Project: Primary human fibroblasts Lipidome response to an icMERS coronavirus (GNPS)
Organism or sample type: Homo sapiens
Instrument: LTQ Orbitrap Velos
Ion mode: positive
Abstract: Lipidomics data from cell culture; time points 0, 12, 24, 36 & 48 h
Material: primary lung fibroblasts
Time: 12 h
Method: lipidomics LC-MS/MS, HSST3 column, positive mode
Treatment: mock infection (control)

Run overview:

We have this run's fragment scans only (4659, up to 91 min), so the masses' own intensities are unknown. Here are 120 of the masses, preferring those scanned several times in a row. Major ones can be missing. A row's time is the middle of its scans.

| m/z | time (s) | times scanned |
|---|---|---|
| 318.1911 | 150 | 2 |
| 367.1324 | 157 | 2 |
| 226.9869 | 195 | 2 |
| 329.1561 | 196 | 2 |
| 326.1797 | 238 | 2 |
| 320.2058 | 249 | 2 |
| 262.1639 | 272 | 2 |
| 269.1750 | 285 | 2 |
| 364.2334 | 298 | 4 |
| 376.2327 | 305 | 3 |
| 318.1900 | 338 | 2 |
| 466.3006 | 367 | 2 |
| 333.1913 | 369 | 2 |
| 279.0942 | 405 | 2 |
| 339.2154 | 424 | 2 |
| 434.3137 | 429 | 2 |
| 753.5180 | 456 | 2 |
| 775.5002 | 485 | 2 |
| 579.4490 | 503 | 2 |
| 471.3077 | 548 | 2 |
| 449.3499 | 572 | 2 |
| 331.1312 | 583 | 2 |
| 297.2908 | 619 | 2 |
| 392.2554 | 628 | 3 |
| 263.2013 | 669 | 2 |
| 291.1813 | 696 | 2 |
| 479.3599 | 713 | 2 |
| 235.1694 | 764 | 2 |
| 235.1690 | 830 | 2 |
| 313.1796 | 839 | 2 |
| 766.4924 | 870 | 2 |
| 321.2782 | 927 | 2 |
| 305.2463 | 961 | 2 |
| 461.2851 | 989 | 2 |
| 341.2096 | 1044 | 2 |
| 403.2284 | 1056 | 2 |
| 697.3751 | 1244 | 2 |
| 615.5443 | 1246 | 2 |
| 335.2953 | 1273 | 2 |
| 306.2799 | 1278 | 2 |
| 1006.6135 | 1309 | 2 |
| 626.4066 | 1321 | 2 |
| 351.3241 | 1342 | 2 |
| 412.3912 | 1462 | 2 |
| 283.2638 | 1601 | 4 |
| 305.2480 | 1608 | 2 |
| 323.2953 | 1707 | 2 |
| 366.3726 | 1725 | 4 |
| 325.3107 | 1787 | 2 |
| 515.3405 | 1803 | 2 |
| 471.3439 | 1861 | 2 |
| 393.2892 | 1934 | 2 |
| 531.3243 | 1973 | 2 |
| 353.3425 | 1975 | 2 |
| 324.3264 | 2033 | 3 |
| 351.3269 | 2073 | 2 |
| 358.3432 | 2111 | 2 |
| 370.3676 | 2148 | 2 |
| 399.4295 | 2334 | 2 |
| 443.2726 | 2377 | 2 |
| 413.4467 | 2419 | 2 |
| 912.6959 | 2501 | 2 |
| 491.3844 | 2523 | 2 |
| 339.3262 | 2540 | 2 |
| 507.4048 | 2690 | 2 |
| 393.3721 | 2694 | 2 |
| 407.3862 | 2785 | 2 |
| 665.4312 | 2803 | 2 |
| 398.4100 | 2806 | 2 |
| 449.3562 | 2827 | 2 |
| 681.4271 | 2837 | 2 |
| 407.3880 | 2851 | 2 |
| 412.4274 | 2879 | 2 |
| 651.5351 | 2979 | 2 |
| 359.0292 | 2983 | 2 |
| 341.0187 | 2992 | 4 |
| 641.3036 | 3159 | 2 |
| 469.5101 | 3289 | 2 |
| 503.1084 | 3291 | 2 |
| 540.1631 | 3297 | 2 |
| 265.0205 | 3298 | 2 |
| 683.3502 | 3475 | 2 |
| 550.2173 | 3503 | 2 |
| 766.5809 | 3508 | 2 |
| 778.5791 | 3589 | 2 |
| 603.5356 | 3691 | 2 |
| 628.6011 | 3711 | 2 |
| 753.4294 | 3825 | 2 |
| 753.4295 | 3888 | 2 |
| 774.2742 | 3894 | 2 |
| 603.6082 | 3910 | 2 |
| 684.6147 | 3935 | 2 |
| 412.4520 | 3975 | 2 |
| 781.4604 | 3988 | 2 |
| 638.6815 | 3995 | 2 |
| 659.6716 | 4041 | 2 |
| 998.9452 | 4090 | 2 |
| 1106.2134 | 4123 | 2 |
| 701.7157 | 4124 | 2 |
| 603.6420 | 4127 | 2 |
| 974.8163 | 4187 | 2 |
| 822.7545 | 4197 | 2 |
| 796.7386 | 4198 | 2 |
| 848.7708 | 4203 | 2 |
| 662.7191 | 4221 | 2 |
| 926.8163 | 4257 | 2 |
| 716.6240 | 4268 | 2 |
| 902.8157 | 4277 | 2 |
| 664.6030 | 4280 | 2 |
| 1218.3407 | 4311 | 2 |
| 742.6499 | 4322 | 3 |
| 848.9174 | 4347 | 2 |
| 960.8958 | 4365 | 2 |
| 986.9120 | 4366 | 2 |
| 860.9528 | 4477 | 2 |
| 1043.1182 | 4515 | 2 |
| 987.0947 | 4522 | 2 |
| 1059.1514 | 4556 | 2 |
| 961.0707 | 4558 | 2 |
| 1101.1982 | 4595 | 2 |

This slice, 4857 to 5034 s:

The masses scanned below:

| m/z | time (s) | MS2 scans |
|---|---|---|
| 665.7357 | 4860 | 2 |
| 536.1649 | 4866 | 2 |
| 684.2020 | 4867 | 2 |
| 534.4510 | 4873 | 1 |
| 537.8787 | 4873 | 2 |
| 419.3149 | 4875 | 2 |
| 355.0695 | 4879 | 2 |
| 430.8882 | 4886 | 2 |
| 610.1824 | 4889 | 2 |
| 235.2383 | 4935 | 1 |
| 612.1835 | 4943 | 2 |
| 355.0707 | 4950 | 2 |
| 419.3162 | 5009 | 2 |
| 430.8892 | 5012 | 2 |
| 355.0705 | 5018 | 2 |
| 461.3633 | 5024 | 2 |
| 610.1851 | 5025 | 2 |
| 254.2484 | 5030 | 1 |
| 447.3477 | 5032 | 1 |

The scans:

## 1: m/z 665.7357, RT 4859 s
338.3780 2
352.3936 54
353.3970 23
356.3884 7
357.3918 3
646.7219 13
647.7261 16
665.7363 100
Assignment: Reads as inorganic or metal-containing ion. This scan alone may not settle the call. Estimated probability 0.78.

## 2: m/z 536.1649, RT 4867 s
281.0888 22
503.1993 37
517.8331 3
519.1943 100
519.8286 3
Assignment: Reads as siloxane background ion. This scan alone may not settle the call. Estimated probability 0.93.

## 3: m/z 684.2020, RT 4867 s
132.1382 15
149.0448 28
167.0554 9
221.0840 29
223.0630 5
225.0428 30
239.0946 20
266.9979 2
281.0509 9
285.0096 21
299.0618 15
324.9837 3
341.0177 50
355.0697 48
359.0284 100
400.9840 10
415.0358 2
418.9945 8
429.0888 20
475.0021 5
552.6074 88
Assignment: Reads as siloxane background ion. Estimated probability 0.95.

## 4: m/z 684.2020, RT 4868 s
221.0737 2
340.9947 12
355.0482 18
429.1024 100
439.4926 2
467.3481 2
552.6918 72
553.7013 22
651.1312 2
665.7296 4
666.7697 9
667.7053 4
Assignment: Reads as siloxane background ion. This scan alone may not settle the call. Estimated probability 0.93.

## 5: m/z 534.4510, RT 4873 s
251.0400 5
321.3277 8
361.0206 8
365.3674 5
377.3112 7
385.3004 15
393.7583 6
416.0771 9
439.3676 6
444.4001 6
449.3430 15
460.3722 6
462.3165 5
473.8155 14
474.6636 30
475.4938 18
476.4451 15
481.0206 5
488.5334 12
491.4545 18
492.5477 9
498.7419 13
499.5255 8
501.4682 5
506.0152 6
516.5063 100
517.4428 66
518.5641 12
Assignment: Ion formula probably C33H60NO4+. This scan alone may not settle the call.

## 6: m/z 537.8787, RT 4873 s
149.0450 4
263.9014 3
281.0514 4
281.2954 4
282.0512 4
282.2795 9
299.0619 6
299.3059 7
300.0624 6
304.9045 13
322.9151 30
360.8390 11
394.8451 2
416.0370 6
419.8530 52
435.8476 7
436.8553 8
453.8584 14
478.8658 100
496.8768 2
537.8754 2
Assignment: Reads as inorganic or metal-containing ion. Estimated probability 0.80.

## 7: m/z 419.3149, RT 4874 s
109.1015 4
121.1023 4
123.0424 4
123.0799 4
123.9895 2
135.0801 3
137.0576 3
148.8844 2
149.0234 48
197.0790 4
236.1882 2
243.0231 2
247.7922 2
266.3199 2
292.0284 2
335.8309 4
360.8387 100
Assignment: C26H43O4+; most likely C26H42O4 as [M+H]+. No structure assigned. Some main peaks are unassigned, so the spectrum may be mixed.

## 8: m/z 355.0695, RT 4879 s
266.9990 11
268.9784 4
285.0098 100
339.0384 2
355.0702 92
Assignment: Reads as siloxane background ion. Estimated probability 0.95.

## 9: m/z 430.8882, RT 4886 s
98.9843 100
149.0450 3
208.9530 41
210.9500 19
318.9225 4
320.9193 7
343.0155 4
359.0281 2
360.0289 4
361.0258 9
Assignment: Reads as inorganic or metal-containing ion. Estimated probability 0.80.

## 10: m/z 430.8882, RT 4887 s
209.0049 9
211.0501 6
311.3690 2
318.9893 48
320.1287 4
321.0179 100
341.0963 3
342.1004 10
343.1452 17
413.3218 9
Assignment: Reads as inorganic or metal-containing ion. This scan alone may not settle the call. Estimated probability 0.78.

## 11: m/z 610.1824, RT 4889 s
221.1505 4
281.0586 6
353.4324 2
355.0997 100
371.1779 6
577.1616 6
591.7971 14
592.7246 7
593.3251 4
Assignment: Reads as siloxane background ion. This scan alone may not settle the call. Estimated probability 0.86.

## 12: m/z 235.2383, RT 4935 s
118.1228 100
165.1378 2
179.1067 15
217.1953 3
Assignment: Ion formula probably C12H31N2O2+. This spectrum alone may not be enough to confirm it. Estimated probability 0.75.

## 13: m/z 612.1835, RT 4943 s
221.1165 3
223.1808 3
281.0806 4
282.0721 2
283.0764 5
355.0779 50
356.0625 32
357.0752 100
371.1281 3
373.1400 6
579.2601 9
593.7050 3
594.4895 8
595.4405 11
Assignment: Formula candidates: C27H35NO13P+ 0.08.

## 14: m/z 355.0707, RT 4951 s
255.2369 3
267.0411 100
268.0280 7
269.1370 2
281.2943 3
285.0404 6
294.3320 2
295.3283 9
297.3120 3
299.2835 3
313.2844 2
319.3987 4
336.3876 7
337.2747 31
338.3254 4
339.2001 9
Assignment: Reads as siloxane background ion. This scan alone may not settle the call. Estimated probability 0.93.

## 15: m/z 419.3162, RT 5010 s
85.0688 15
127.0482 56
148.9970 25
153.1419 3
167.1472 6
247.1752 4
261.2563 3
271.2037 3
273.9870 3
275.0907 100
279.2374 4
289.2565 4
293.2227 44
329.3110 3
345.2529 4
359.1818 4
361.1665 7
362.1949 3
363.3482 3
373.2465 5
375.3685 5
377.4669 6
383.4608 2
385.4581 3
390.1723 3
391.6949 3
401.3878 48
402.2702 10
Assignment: Ion formula probably C26H43O4+. This scan alone may not settle the call. Some main peaks are unassigned, so the spectrum may be mixed.

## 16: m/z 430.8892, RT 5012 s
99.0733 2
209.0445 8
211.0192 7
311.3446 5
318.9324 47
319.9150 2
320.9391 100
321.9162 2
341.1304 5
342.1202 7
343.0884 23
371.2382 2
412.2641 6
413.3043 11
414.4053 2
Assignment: Reads as inorganic or metal-containing ion. This scan alone may not settle the call. Estimated probability 0.78.

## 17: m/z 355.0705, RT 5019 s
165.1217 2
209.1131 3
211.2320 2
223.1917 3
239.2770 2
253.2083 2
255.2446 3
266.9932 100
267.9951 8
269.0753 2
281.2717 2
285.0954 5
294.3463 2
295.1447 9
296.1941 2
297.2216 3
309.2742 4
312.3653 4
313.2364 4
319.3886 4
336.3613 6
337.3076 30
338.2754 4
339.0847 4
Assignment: Reads as siloxane background ion. This scan alone may not settle the call. Estimated probability 0.93.

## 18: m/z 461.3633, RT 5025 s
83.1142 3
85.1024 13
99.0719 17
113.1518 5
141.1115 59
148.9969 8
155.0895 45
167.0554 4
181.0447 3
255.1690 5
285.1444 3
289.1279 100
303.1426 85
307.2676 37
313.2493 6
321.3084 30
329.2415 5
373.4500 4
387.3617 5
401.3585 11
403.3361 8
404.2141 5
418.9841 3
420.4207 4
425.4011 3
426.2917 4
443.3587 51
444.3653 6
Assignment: Fragment formulas: 387.3617 C27H47O+, 85.1024 C6H13+. Ion formula probably C29H49O4+. Some main peaks are unassigned, so the spectrum may be mixed.

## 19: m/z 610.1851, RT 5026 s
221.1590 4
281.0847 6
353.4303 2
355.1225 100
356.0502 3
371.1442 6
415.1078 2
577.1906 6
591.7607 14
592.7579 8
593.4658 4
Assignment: Reads as siloxane background ion. This scan alone may not settle the call. Estimated probability 0.93.

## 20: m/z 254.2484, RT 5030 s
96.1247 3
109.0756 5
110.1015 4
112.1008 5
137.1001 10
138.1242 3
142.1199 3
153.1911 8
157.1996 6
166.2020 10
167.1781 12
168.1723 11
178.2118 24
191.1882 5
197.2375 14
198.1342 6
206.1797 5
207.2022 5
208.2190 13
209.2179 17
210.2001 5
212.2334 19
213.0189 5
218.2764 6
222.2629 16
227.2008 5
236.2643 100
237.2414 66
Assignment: Ion formula probably C16H32NO+. Some main peaks are unassigned, so the spectrum may be mixed.

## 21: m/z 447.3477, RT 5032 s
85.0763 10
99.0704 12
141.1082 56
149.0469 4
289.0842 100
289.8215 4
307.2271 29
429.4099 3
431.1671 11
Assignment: Ion formula probably C28H47O4+. Some main peaks are unassigned, so the spectrum may be mixed.

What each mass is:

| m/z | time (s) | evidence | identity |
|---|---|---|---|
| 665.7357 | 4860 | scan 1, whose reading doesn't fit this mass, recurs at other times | unknown (perhaps background, or a peak's tail) |
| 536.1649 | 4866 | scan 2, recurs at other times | probably a siloxane background ion (perhaps background, or a peak's tail) |
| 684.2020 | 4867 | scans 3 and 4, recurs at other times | probably a siloxane background ion (perhaps background, or a peak's tail) |
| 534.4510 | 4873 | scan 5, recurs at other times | tentatively C33H60NO4+ (perhaps background, or a peak's tail) |
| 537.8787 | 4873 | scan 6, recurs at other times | probably an inorganic or metal-containing ion (perhaps background, or a peak's tail) |
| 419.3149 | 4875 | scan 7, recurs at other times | probably C26H42O4 [M+H]+ (the spectrum may be mixed) (perhaps background, or a peak's tail) |
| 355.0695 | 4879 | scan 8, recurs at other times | probably a siloxane background ion (perhaps background, or a peak's tail) |
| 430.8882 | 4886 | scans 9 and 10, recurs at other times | probably an inorganic or metal-containing ion (perhaps background, or a peak's tail) |
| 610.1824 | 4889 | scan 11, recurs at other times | probably a siloxane background ion (perhaps background, or a peak's tail) |
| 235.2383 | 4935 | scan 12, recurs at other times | tentatively C12H31N2O2+ (perhaps background, or a peak's tail) |
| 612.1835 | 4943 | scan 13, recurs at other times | unknown (perhaps background, or a peak's tail) |
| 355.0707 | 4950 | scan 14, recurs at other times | probably a siloxane background ion (perhaps background, or a peak's tail) |
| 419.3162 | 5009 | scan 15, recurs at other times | tentatively C26H43O4+ (the spectrum may be mixed) (perhaps background, or a peak's tail) |
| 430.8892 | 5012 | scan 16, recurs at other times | probably an inorganic or metal-containing ion (perhaps background, or a peak's tail) |
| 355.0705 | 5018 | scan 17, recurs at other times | probably a siloxane background ion (perhaps background, or a peak's tail) |
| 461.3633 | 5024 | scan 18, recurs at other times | tentatively C29H49O4+ (the spectrum may be mixed) (perhaps background, or a peak's tail) |
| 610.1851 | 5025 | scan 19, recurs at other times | probably a siloxane background ion (perhaps background, or a peak's tail) |
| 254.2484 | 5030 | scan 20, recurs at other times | tentatively C16H32NO+ (the spectrum may be mixed) (perhaps background, or a peak's tail) |
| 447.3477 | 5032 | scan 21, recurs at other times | tentatively C28H47O4+ (the spectrum may be mixed) (perhaps background, or a peak's tail) |